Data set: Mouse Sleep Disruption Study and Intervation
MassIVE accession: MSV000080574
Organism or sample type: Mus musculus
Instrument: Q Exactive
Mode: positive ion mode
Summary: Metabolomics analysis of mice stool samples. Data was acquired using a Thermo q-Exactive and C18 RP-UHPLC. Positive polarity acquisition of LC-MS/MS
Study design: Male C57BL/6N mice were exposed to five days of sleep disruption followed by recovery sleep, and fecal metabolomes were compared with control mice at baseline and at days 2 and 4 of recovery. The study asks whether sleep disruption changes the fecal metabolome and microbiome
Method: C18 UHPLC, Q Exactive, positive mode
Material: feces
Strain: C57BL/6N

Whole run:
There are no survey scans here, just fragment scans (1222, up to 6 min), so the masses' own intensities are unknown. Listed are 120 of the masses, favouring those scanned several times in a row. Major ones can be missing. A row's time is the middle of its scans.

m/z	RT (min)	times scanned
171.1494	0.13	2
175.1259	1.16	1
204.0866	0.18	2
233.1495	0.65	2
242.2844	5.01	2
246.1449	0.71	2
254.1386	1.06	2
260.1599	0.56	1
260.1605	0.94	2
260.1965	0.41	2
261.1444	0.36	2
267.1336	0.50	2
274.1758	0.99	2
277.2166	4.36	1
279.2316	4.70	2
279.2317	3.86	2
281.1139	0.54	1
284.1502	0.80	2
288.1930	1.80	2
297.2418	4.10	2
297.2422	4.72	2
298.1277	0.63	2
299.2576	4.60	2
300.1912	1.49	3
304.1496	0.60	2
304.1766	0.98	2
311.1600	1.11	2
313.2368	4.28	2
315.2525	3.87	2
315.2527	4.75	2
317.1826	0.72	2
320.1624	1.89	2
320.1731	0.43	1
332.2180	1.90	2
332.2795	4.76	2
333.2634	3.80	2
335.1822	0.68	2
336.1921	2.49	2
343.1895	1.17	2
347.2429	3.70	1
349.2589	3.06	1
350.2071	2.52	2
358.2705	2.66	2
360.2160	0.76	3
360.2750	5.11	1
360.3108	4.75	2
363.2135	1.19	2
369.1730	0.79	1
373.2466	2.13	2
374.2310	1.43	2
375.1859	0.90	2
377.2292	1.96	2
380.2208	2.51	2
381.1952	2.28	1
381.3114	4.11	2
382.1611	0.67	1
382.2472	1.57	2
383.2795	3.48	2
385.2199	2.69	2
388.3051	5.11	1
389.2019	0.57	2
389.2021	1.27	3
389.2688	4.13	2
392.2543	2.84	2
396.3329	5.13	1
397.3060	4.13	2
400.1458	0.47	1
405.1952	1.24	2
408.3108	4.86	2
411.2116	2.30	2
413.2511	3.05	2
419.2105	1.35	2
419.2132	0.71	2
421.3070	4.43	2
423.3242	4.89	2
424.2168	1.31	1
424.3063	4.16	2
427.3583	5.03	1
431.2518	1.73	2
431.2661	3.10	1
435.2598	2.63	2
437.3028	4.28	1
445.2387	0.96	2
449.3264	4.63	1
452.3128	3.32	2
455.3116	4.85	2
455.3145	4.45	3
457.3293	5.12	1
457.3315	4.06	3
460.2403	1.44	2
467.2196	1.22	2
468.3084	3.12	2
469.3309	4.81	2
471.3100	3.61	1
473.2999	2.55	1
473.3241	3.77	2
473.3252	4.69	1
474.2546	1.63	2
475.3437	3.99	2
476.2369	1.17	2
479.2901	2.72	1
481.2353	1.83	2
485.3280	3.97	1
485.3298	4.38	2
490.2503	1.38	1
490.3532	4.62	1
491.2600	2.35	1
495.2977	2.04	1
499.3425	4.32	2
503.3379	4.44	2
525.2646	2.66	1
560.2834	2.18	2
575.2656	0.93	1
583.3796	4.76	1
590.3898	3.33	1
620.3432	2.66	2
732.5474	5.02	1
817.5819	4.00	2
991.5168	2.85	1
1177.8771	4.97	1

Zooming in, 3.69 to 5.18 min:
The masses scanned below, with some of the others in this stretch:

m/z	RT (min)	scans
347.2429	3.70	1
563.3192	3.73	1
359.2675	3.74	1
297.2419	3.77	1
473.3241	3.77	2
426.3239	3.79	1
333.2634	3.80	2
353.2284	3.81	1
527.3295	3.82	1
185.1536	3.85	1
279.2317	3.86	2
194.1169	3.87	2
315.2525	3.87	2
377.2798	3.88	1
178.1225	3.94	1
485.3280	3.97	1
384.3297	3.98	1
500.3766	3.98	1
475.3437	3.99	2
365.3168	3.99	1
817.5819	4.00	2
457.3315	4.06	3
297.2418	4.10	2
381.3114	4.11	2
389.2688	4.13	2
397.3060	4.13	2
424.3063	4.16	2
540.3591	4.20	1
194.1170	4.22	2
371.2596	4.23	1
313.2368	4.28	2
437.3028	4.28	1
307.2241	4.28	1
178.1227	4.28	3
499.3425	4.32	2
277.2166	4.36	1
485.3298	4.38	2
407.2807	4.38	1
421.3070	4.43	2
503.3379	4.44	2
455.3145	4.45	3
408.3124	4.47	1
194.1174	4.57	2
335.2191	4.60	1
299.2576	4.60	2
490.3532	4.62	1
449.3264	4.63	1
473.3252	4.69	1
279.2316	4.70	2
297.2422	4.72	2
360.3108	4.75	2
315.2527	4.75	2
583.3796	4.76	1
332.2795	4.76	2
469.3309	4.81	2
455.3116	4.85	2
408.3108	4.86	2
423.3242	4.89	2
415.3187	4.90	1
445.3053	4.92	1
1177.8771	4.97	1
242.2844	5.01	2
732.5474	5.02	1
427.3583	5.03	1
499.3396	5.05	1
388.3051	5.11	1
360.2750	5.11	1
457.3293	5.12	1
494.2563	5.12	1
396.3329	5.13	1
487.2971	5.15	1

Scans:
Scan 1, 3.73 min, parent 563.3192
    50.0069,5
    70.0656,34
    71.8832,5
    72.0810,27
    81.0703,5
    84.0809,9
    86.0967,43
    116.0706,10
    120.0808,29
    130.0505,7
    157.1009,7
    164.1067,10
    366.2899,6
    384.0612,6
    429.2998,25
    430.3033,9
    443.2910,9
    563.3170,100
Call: By mass alone: 157.1009 C12H13+, 130.0505 C5H8NO3+, 116.0706 C5H10NO2+, 86.0967 C5H12N+, 84.0809 C5H10N+, 81.0703 C6H9+, 72.0810 C4H10N+, 70.0656 C4H8N+. Possible markers: 86.0967 (leucine or isoleucine immonium), 84.0809 (lysine or pipecolate immonium), 70.0656 (proline immonium). No formula scored well. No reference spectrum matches.

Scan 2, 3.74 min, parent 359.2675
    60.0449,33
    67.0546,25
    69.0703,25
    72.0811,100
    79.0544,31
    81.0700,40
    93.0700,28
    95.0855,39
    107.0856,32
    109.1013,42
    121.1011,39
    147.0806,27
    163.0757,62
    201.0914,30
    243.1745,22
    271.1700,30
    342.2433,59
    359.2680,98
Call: Tentative composition C22H35N2O2+. (p = 0.54).
Assigned peaks: 359.2680 precursor | 342.2433 C22H32NO2+ (loss of NH3) | 271.1700 C18H23O2+ (loss of C4H12N2) | 243.1745 C17H23O+ (loss of C5H12N2O) | 201.0914 C13H13O2+ (loss of C9H22N2) | 163.0757 C10H11O2+ (loss of C12H24N2) | 147.0806 C10H11O+ | 121.1011 C9H13+ | 109.1013 C8H13+ | 107.0856 C8H11+ | 95.0855 C7H11+ | 93.0700 C7H9+ | 81.0700 C6H9+ | 79.0544 C6H7+ | 72.0811 C4H10N+ | 69.0703 C5H9+ | 67.0546 C5H7+ | 60.0449 C2H6NO+

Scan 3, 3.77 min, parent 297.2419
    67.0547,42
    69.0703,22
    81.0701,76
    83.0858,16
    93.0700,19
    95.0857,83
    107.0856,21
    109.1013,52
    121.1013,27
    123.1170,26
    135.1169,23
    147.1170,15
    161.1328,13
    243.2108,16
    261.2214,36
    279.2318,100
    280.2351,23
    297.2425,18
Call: The ion is C18H33O3+. (p = 1.00).
Assigned peaks: 297.2425 precursor | 279.2318 C18H31O2+ (loss of H2O) | 261.2214 C18H29O+ (loss of 2 H2O) | 243.2108 C18H27+ (loss of 3 H2O) | 161.1328 C12H17+ | 147.1170 C11H15+ | 135.1169 C10H15+ (loss of C8H18O3) | 123.1170 C9H15+ (loss of C9H18O3) | 121.1013 C9H13+ (loss of C9H20O3) | 109.1013 C8H13+ (loss of C10H20O3) | 107.0856 C8H11+ (loss of C10H22O3) | 95.0857 C7H11+ | 93.0700 C7H9+ | 83.0858 C6H11+ | 81.0701 C6H9+ | 69.0703 C5H9+ | 67.0547 C5H7+

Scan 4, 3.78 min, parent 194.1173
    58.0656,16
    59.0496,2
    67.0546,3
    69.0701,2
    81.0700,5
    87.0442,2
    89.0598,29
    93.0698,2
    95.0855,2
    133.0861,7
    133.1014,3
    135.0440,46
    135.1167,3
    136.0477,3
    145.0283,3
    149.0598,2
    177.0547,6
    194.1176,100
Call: The ion is C11H16NO2+. (p = 1.00).
Structure candidates for C11H16NO2 [M]+, most likely first: (4-carboxyphenyl)methyl-trimethylazanium, C[N+](C)(C)Cc1ccc(C(=O)O)cc1: 0.15 | none of these: 0.85
Assigned peaks: 194.1176 precursor | 149.0598 C9H9O2+ (loss of C2H7N) | 135.1167 C10H15+ (loss of CHNO2) | 135.0440 C8H7O2+ (loss of C3H9N) | 133.1014 C10H13+ (loss of CH3NO2) | 95.0855 C7H11+ (loss of C4H5NO2) | 93.0698 C7H9+ (loss of C4H7NO2) | 87.0442 C4H7O2+ (loss of C7H9N) | 81.0700 C6H9+ (loss of C5H7NO2) | 69.0701 C5H9+ (loss of C6H7NO2) | 67.0546 C5H7+ (loss of C6H9NO2) | 59.0496 C3H7O+ (loss of C8H9NO) | 58.0656 C3H8N+ (loss of C8H8O2)

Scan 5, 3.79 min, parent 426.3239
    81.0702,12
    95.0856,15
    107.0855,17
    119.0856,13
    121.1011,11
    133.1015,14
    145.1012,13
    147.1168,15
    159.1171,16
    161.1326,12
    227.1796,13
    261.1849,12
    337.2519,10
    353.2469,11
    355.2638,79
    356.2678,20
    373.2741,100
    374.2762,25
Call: The ion is C24H44NO5+. (p = 1.00). Likely class: Steroids and steroid derivatives.
Assigned peaks: 373.2741 C24H37O3+ (loss of 2 H2O + NH3) | 355.2638 C24H35O2+ | 337.2519 C24H33O+ | 227.1796 C17H23+ | 161.1326 C12H17+ | 159.1171 C12H15+ | 147.1168 C11H15+ | 145.1012 C11H13+ | 133.1015 C10H13+ | 121.1011 C9H13+ | 119.0856 C9H11+ | 107.0855 C8H11+ | 95.0856 C7H11+ | 81.0702 C6H9+

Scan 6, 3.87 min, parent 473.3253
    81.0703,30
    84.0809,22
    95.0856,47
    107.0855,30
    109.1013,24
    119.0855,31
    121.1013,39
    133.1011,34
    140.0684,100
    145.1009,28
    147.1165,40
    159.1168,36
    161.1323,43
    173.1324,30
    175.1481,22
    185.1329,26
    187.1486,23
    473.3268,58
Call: C23H38FN10+ fits the precursor's mass; [M+H]+ of C23H37FN10. Structure not assigned.
Assigned peaks: 473.3268 precursor | 187.1486 C14H19+ | 185.1329 C14H17+ | 175.1481 C13H19+ | 173.1324 C13H17+ | 161.1323 C12H17+ | 159.1168 C12H15+ | 147.1165 C11H15+ | 145.1009 C11H13+ | 133.1011 C10H13+ | 121.1013 C9H13+ | 119.0855 C9H11+ | 109.1013 C8H13+ | 107.0855 C8H11+ | 95.0856 C7H11+ | 84.0809 C5H10N+ | 81.0703 C6H9+

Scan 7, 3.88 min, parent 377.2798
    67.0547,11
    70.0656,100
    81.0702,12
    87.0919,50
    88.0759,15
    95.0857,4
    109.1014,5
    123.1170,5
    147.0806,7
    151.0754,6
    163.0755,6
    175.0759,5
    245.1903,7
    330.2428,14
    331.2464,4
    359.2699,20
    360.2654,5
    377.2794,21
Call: The ion is C22H37N2O3+. (p = 0.91).
Assigned peaks: 377.2794 precursor | 359.2699 C22H35N2O2+ (loss of H2O) | 330.2428 C21H32NO2+ (loss of CH5NO) | 245.1903 C17H25O+ (loss of C5H12N2O2) | 175.0759 C11H11O2+ | 163.0755 C10H11O2+ | 151.0754 C9H11O2+ | 147.0806 C10H11O+ | 123.1170 C9H15+ | 109.1014 C8H13+ | 95.0857 C7H11+ | 88.0759 C4H10NO+ | 87.0919 C4H11N2+ | 81.0702 C6H9+ | 70.0656 C4H8N+ | 67.0547 C5H7+

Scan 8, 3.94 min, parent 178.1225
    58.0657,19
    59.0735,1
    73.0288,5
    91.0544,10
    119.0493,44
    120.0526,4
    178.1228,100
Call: The ion is C11H16NO+. (p = 1.00). Likely class: Benzene and substituted derivatives.
Structure candidates for C11H16NO [M]+, most likely first: (3-formylphenyl)methyl-trimethylazanium, C[N+](C)(C)Cc1cccc(C=O)c1: 0.34 | (2-formylphenyl)methyl-trimethylazanium, C[N+](C)(C)Cc1ccccc1C=O: 0.27 | trimethyl(phenacyl)azanium, C[N+](C)(C)CC(=O)c1ccccc1: 0.16 | (4-formylphenyl)methyl-trimethylazanium, C[N+](C)(C)Cc1ccc(C=O)cc1: 0.04 | none of these: 0.19
Assigned peaks: 178.1228 precursor | 119.0493 C8H7O+ (loss of C3H9N) | 91.0544 C7H7+ (loss of C4H9NO) | 58.0657 C3H8N+ (loss of C8H8O)

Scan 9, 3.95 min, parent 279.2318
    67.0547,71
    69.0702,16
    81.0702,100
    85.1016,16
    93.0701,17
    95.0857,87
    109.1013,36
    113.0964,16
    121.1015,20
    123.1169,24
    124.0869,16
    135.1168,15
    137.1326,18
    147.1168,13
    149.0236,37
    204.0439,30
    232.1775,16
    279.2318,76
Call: The ion is C18H31O2+. (p = 1.00).
Assigned peaks: 279.2318 precursor | 147.1168 C11H15+ (loss of C7H16O2) | 137.1326 C10H17+ (loss of C8H14O2) | 135.1168 C10H15+ (loss of C8H16O2) | 123.1169 C9H15+ (loss of C9H16O2) | 121.1015 C9H13+ (loss of C9H18O2) | 113.0964 C7H13O+ (loss of C11H18O) | 109.1013 C8H13+ (loss of C10H18O2) | 95.0857 C7H11+ (loss of C11H20O2) | 93.0701 C7H9+ (loss of C11H22O2) | 85.1016 C6H13+ (loss of C12H18O2) | 81.0702 C6H9+ (loss of C12H22O2) | 69.0702 C5H9+ | 67.0547 C5H7+

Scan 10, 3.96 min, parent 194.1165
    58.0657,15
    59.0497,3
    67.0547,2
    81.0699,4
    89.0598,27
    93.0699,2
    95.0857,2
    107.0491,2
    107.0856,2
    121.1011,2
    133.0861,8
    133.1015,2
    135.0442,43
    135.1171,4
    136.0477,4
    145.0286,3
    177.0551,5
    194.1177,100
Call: The ion is C11H16NO2+. (p = 1.00).
Structure candidates for C11H16NO2 [M]+, most likely first: (4-carboxyphenyl)methyl-trimethylazanium, C[N+](C)(C)Cc1ccc(C(=O)O)cc1: 0.15 | none of these: 0.85
Assigned peaks: 194.1177 precursor | 135.1171 C10H15+ (loss of CHNO2) | 135.0442 C8H7O2+ (loss of C3H9N) | 133.1015 C10H13+ (loss of CH3NO2) | 121.1011 C9H13+ (loss of C2H3NO2) | 107.0856 C8H11+ (loss of C3H5NO2) | 107.0491 C7H7O+ (loss of C4H9NO) | 95.0857 C7H11+ (loss of C4H5NO2) | 93.0699 C7H9+ (loss of C4H7NO2) | 81.0699 C6H9+ (loss of C5H7NO2) | 67.0547 C5H7+ (loss of C6H9NO2) | 59.0497 C3H7O+ (loss of C8H9NO) | 58.0657 C3H8N+ (loss of C8H8O2)

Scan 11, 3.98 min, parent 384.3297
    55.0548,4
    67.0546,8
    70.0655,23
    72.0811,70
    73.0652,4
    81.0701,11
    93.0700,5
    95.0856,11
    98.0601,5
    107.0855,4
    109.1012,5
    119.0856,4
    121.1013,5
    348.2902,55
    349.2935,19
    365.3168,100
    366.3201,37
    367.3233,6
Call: Ion C22H43N2O3+, likely [M+H]+ of C22H42N2O3; structure open. What was isolated is the M+1 isotope of that ion. (p = 0.78)

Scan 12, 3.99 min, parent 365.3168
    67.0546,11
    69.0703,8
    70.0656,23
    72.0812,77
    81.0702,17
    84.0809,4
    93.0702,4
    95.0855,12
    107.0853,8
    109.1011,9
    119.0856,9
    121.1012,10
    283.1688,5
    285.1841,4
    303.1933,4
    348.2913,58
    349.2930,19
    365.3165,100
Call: The ion is C22H41N2O2+. (p = 0.99).
Assigned peaks: 365.3165 precursor | 348.2913 C22H38NO2+ (loss of NH3) | 121.1012 C9H13+ | 119.0856 C9H11+ | 109.1011 C8H13+ | 107.0853 C8H11+ | 95.0855 C7H11+ | 93.0702 C7H9+ | 84.0809 C5H10N+ | 81.0702 C6H9+ | 72.0812 C4H10N+ | 70.0656 C4H8N+ | 69.0703 C5H9+ | 67.0546 C5H7+

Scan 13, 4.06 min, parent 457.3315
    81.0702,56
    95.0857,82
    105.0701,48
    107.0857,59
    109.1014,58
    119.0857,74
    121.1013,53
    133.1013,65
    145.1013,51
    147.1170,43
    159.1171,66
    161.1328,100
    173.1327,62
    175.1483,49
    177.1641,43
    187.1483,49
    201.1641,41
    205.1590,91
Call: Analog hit: 3-Hydroxy-11-ursen-28,13-olide | CC1CCC23CCC4(C)C5(C)CCC6C(C)(C)C(O)CCC6(C)C5C=CC4(OC2=O)C3C1C | [M+H]+ | delta +1.9793 | +O -CH2. Ion C29H45O4+, neutral C29H44O4. The scaffold is a hypothesis.
Assigned peaks: 205.1590 C14H21O+ | 201.1641 C15H21+ | 187.1483 C14H19+ | 177.1641 C13H21+ | 175.1483 C13H19+ | 173.1327 C13H17+ | 161.1328 C12H17+ | 159.1171 C12H15+ | 147.1170 C11H15+ | 145.1013 C11H13+ | 133.1013 C10H13+ | 121.1013 C9H13+ | 119.0857 C9H11+ | 109.1014 C8H13+ | 107.0857 C8H11+ | 105.0701 C8H9+ | 95.0857 C7H11+ | 81.0702 C6H9+

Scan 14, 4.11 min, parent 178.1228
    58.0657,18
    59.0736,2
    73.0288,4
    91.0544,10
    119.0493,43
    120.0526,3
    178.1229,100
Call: The ion is C11H16NO+. (p = 1.00). Likely class: Benzene and substituted derivatives.
Structure candidates for C11H16NO [M]+, most likely first: (3-formylphenyl)methyl-trimethylazanium, C[N+](C)(C)Cc1cccc(C=O)c1: 0.34 | (2-formylphenyl)methyl-trimethylazanium, C[N+](C)(C)Cc1ccccc1C=O: 0.27 | trimethyl(phenacyl)azanium, C[N+](C)(C)CC(=O)c1ccccc1: 0.16 | (4-formylphenyl)methyl-trimethylazanium, C[N+](C)(C)Cc1ccc(C=O)cc1: 0.04 | none of these: 0.19
Assigned peaks: 178.1229 precursor | 119.0493 C8H7O+ (loss of C3H9N) | 91.0544 C7H7+ (loss of C4H9NO) | 58.0657 C3H8N+ (loss of C8H8O)

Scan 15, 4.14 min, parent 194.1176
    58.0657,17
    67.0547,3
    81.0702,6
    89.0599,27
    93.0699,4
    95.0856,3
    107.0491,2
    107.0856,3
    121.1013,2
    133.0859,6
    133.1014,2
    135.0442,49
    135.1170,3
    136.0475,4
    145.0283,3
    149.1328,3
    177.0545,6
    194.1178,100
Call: The ion is C11H16NO2+. (p = 1.00).
Structure candidates for C11H16NO2 [M]+, most likely first: (4-carboxyphenyl)methyl-trimethylazanium, C[N+](C)(C)Cc1ccc(C(=O)O)cc1: 0.15 | none of these: 0.85
Assigned peaks: 194.1178 precursor | 135.1170 C10H15+ (loss of CHNO2) | 135.0442 C8H7O2+ (loss of C3H9N) | 133.1014 C10H13+ (loss of CH3NO2) | 121.1013 C9H13+ (loss of C2H3NO2) | 107.0856 C8H11+ (loss of C3H5NO2) | 107.0491 C7H7O+ (loss of C4H9NO) | 95.0856 C7H11+ (loss of C4H5NO2) | 93.0699 C7H9+ (loss of C4H7NO2) | 81.0702 C6H9+ (loss of C5H7NO2) | 67.0547 C5H7+ (loss of C6H9NO2) | 58.0657 C3H8N+ (loss of C8H8O2)

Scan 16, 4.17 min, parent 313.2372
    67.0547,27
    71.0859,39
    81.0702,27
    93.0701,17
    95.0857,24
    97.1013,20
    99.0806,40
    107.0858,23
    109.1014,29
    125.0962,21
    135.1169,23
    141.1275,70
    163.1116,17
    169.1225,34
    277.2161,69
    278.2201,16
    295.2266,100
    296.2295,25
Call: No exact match. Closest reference: FA 18:2;O ([M+H]+ 297.2424), shifted by +15.9949 (+O). Likely C18H32O4, observed as [M+H]+. The formula is firmer than the structure.
Assigned peaks: 295.2266 C18H31O3+ (loss of H2O) | 277.2161 C18H29O2+ (loss of 2 H2O) | 169.1225 C10H17O2+ (loss of C8H16O2) | 163.1116 C11H15O+ | 135.1169 C10H15+ (loss of C8H18O4) | 125.0962 C8H13O+ (loss of C10H20O3) | 109.1014 C8H13+ | 107.0858 C8H11+ | 99.0806 C6H11O+ | 97.1013 C7H13+ | 95.0857 C7H11+ | 93.0701 C7H9+ | 81.0702 C6H9+ | 71.0859 C5H11+ | 67.0547 C5H7+

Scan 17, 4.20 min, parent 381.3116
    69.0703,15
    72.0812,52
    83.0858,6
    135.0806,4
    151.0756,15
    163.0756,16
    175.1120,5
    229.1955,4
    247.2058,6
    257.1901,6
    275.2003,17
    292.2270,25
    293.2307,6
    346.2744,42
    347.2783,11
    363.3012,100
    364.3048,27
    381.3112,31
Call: Ion C22H41N2O3+, likely [M+H]+ of C22H40N2O3; structure open. (p = 0.95).
Assigned peaks: 381.3112 precursor | 363.3012 C22H39N2O2+ (loss of H2O) | 346.2744 C22H36NO2+ (loss of H2O + NH3) | 292.2270 C18H30NO2+ (loss of C4H11NO) | 247.2058 C17H27O+ (loss of C5H14N2O2) | 175.1120 C12H15O+ | 163.0756 C10H11O2+ | 151.0756 C9H11O2+ | 135.0806 C9H11O+ | 83.0858 C6H11+ | 72.0812 C4H10N+ | 69.0703 C5H9+

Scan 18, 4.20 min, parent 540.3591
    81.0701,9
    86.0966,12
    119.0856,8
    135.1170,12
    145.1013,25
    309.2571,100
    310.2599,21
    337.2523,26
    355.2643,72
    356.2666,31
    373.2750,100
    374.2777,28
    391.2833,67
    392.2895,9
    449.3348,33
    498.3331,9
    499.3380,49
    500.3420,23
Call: By mass alone: 145.1013 C11H13+, 135.1170 C10H15+, 119.0856 C9H11+, 86.0966 C5H12N+, 81.0701 C6H9+. No formula scored well. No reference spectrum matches.

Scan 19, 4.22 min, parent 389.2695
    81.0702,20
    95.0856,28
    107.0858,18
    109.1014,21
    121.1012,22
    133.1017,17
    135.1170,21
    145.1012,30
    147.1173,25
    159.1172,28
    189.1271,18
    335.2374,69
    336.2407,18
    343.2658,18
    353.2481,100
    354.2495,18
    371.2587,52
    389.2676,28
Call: The ion is C24H37O4+. (p = 1.00). Likely class: Steroids and steroid derivatives. Possibly formed in the source.
Assigned peaks: 389.2676 precursor | 371.2587 C24H35O3+ (loss of H2O) | 353.2481 C24H33O2+ (loss of 2 H2O) | 335.2374 C24H31O+ (loss of 3 H2O) | 189.1271 C13H17O+ | 159.1172 C12H15+ | 147.1173 C11H15+ | 145.1012 C11H13+ | 135.1170 C10H15+ | 133.1017 C10H13+ | 121.1012 C9H13+ | 109.1014 C8H13+ | 107.0858 C8H11+ | 95.0856 C7H11+ | 81.0702 C6H9+

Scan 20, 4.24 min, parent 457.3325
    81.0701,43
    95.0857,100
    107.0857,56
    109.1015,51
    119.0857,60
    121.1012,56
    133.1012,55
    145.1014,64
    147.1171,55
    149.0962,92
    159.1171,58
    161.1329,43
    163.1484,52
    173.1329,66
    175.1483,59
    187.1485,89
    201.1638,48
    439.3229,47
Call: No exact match. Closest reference: Asiatic Acid, CC1CCC2(C(=O)O)CCC3(C)C(=CCC4C5(C)CC(O)C(O)C(C)(CO)C5CCC43C)C2C1C ([M+H-H2O]+ 471.3469), shifted by -14.0157 (-CH2). That gives C29H45O4+. The scaffold is a hypothesis.
Assigned peaks: 439.3229 C29H43O3+ (loss of H2O) | 201.1638 C15H21+ | 187.1485 C14H19+ | 175.1483 C13H19+ | 173.1329 C13H17+ | 163.1484 C12H19+ | 161.1329 C12H17+ | 159.1171 C12H15+ | 147.1171 C11H15+ | 145.1014 C11H13+ | 133.1012 C10H13+ | 121.1012 C9H13+ | 119.0857 C9H11+ | 109.1015 C8H13+ | 107.0857 C8H11+ | 95.0857 C7H11+ | 81.0701 C6H9+

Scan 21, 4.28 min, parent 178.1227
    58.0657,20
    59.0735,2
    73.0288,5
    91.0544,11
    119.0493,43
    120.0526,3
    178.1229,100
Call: The ion is C11H16NO+. (p = 1.00). Likely class: Benzene and substituted derivatives.
Structure candidates for C11H16NO [M]+, most likely first: (3-formylphenyl)methyl-trimethylazanium, C[N+](C)(C)Cc1cccc(C=O)c1: 0.34 | (2-formylphenyl)methyl-trimethylazanium, C[N+](C)(C)Cc1ccccc1C=O: 0.27 | trimethyl(phenacyl)azanium, C[N+](C)(C)CC(=O)c1ccccc1: 0.16 | (4-formylphenyl)methyl-trimethylazanium, C[N+](C)(C)Cc1ccc(C=O)cc1: 0.04 | none of these: 0.19
Assigned peaks: 178.1229 precursor | 119.0493 C8H7O+ (loss of C3H9N) | 91.0544 C7H7+ (loss of C4H9NO) | 58.0657 C3H8N+ (loss of C8H8O)

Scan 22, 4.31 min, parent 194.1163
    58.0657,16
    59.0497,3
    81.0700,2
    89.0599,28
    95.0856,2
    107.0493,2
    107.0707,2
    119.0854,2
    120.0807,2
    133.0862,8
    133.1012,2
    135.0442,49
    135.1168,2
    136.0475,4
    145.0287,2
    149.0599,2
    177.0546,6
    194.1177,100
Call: The ion is C11H16NO2+. (p = 1.00).
Structure candidates for C11H16NO2 [M]+, most likely first: (4-carboxyphenyl)methyl-trimethylazanium, C[N+](C)(C)Cc1ccc(C(=O)O)cc1: 0.15 | none of these: 0.85
Assigned peaks: 194.1177 precursor | 135.0442 C8H7O2+ (loss of C3H9N) | 119.0854 C9H11+ (loss of C2H5NO2) | 95.0856 C7H11+ (loss of C4H5NO2) | 59.0497 C3H7O+ (loss of C8H9NO) | 58.0657 C3H8N+ (loss of C8H8O2)

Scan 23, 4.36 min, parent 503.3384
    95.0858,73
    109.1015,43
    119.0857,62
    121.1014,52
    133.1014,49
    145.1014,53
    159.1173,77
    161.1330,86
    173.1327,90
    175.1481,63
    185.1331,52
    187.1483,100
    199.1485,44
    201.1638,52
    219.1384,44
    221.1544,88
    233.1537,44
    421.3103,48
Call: Tentative: ilexgeninA (C30H46O6, [M+H]+), CC1CCC2(C(=O)O)CCC3(C)C(=CCC4C5(C)CCC(O)C(C)(C(=O)O)C5CCC43C)C2C1(C)O, or a close isomer. Belongs to Prenol lipids.
Assigned peaks: 421.3103 C29H41O2+ | 221.1544 C14H21O2+ | 219.1384 C14H19O2+ | 201.1638 C15H21+ | 199.1485 C15H19+ | 187.1483 C14H19+ | 185.1331 C14H17+ | 175.1481 C13H19+ | 173.1327 C13H17+ | 161.1330 C12H17+ | 159.1173 C12H15+ | 145.1014 C11H13+ | 133.1014 C10H13+ | 121.1014 C9H13+ | 119.0857 C9H11+ | 109.1015 C8H13+ | 95.0858 C7H11+

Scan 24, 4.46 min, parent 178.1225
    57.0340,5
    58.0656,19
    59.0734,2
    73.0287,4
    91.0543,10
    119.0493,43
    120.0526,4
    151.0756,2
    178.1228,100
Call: The ion is C11H16NO+. (p = 1.00). Likely class: Benzene and substituted derivatives.
Structure candidates for C11H16NO [M]+, most likely first: (3-formylphenyl)methyl-trimethylazanium, C[N+](C)(C)Cc1cccc(C=O)c1: 0.34 | (2-formylphenyl)methyl-trimethylazanium, C[N+](C)(C)Cc1ccccc1C=O: 0.27 | trimethyl(phenacyl)azanium, C[N+](C)(C)CC(=O)c1ccccc1: 0.16 | (4-formylphenyl)methyl-trimethylazanium, C[N+](C)(C)Cc1ccc(C=O)cc1: 0.04 | none of these: 0.19
Assigned peaks: 178.1228 precursor | 119.0493 C8H7O+ (loss of C3H9N) | 91.0543 C7H7+ (loss of C4H9NO) | 58.0656 C3H8N+ (loss of C8H8O) | 57.0340 C3H5O+ (loss of C8H11N)

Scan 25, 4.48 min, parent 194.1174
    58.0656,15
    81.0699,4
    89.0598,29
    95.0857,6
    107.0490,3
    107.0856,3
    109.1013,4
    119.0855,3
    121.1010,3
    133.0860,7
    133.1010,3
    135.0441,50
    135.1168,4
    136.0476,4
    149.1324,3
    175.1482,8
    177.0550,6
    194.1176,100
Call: The ion is C11H16NO2+. (p = 1.00).
Structure candidates for C11H16NO2 [M]+, most likely first: (4-carboxyphenyl)methyl-trimethylazanium, C[N+](C)(C)Cc1ccc(C(=O)O)cc1: 0.15 | none of these: 0.85
Assigned peaks: 194.1176 precursor | 135.1168 C10H15+ (loss of CHNO2) | 135.0441 C8H7O2+ (loss of C3H9N) | 133.1010 C10H13+ (loss of CH3NO2) | 121.1010 C9H13+ (loss of C2H3NO2) | 119.0855 C9H11+ (loss of C2H5NO2) | 109.1013 C8H13+ (loss of C3H3NO2) | 107.0856 C8H11+ (loss of C3H5NO2) | 107.0490 C7H7O+ (loss of C4H9NO) | 95.0857 C7H11+ (loss of C4H5NO2) | 81.0699 C6H9+ (loss of C5H7NO2) | 58.0656 C3H8N+ (loss of C8H8O2)

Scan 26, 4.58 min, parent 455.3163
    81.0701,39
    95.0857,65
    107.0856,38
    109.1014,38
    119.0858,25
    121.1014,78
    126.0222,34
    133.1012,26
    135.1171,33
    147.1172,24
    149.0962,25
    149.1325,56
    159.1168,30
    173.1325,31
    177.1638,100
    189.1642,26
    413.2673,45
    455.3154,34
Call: The ion is C29H43O4+. (p = 1.00).
Assigned peaks: 455.3154 precursor | 413.2673 C26H37O4+ (loss of C3H6) | 189.1642 C14H21+ | 177.1638 C13H21+ | 173.1325 C13H17+ | 159.1168 C12H15+ | 149.1325 C11H17+ | 149.0962 C10H13O+ | 147.1172 C11H15+ | 135.1171 C10H15+ | 133.1012 C10H13+ | 121.1014 C9H13+ | 119.0858 C9H11+ | 109.1014 C8H13+ | 107.0856 C8H11+ | 95.0857 C7H11+ | 81.0701 C6H9+

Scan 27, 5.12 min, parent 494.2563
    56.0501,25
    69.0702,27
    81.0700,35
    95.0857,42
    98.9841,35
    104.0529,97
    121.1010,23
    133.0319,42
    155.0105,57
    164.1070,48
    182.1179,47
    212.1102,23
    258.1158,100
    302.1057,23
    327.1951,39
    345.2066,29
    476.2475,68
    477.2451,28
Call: Tentative composition C26H40NO6S+. (p = 0.74).
Assigned peaks: 476.2475 C26H38NO5S+ (loss of H2O) | 345.2066 C21H29O4+ (loss of C5H11NO2S) | 327.1951 C21H27O3+ (loss of C5H13NO3S) | 302.1057 C13H20NO5S+ (loss of C13H20O) | 258.1158 C12H20NO3S+ | 212.1102 C11H18NOS+ | 182.1179 C10H16NO2+ | 164.1070 C10H14NO+ | 133.0319 C5H9O2S+ | 121.1010 C9H13+ | 104.0529 C4H10NS+ | 95.0857 C7H11+ | 81.0700 C6H9+ | 69.0702 C5H9+ | 56.0501 C3H6N+

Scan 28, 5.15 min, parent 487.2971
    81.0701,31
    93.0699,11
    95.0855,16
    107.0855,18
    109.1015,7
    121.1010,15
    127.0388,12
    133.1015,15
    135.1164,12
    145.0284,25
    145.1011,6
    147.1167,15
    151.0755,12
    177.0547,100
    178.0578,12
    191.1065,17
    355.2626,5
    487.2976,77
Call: By mass alone: 147.1167 C11H15+, 145.1011 C11H13+, 135.1164 C10H15+, 133.1015 C10H13+, 121.1010 C9H13+, 109.1015 C8H13+, 107.0855 C8H11+, 95.0855 C7H11+, 93.0699 C7H9+, 81.0701 C6H9+. No formula scored well. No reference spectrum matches.

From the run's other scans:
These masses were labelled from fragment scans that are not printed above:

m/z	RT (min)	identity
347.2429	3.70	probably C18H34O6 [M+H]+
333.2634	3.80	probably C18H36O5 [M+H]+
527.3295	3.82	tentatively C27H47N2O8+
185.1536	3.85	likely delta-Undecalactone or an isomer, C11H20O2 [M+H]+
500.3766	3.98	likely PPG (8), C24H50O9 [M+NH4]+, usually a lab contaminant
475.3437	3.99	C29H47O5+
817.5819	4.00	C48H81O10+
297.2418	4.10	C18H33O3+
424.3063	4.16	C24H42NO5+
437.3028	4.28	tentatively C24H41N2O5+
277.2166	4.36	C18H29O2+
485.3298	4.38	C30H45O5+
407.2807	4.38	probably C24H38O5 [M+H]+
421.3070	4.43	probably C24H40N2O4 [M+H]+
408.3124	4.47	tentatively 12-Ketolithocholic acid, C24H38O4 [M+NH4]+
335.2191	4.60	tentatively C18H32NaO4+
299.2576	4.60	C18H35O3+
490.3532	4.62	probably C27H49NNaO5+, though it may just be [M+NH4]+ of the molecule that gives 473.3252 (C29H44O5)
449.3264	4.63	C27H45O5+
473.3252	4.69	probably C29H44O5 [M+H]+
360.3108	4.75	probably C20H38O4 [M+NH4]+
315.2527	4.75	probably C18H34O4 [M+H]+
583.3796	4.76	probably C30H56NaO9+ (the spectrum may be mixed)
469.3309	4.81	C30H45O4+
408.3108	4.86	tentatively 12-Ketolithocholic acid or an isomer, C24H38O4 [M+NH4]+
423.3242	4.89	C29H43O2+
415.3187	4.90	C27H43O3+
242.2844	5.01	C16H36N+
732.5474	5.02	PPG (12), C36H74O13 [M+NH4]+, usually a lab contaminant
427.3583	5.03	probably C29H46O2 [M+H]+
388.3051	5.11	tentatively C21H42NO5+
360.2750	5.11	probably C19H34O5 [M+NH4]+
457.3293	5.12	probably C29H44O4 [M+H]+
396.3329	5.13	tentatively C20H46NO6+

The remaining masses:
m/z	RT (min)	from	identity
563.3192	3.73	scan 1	no label
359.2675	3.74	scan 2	tentatively C22H35N2O2+
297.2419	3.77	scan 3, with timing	probably [M+H-2H2O]+ of the molecule that gives 333.2634 (C18H36O5)
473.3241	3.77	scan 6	probably C23H37FN10 [M+H]+
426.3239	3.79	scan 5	C24H44NO5+
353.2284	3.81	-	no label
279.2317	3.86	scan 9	C18H31O2+
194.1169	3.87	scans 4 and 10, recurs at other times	C11H16NO2+ (perhaps background, or a peak's tail)
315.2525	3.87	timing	probably [M+H-H2O]+ of the molecule that gives 333.2634 (C18H36O5)
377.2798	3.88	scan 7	C22H37N2O3+
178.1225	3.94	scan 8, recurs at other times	C11H16NO+ (perhaps background, or a peak's tail)
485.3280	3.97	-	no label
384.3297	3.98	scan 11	perhaps an isotope peak of C22H43N2O3+
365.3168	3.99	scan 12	C22H41N2O2+
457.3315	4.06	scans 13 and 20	probably C29H44O4 [M+H]+
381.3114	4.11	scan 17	probably C22H40N2O3 [M+H]+
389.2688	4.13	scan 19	C24H37O4+
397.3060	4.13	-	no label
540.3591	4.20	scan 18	no label
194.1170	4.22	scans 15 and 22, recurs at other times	C11H16NO2+ (perhaps background, or a peak's tail)
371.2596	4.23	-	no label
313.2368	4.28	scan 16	probably C18H32O4 [M+H]+
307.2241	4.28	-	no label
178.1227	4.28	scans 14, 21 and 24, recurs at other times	C11H16NO+ (perhaps background, or a peak's tail)
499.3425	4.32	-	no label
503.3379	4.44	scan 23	tentatively ilexgeninA or an isomer, C30H46O6 [M+H]+
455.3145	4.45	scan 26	C29H43O4+
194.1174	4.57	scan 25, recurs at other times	C11H16NO2+ (perhaps background, or a peak's tail)
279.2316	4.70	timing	probably [M+H-2H2O]+ of the molecule that gives 315.2527 (C18H34O4)
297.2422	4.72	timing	probably [M+H-H2O]+ of the molecule that gives 315.2527 (C18H34O4)
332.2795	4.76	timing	probably [M+NH4]+ of the molecule that gives 315.2527 (C18H34O4)
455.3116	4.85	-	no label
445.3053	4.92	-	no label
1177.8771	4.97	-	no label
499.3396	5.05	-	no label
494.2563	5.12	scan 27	tentatively C26H40NO6S+
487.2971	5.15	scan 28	no label

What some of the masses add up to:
- At 3.80 min, 3 masses probably come from one molecule, C18H36O5: 333.2634 [M+H]+, 315.2525 [M+H-H2O]+ and 297.2419 [M+H-2H2O]+.
- At 4.75 min, 4 masses probably come from one molecule, C18H34O4: 315.2527 [M+H]+, 332.2795 [M+NH4]+, 297.2422 [M+H-H2O]+ and 279.2316 [M+H-2H2O]+.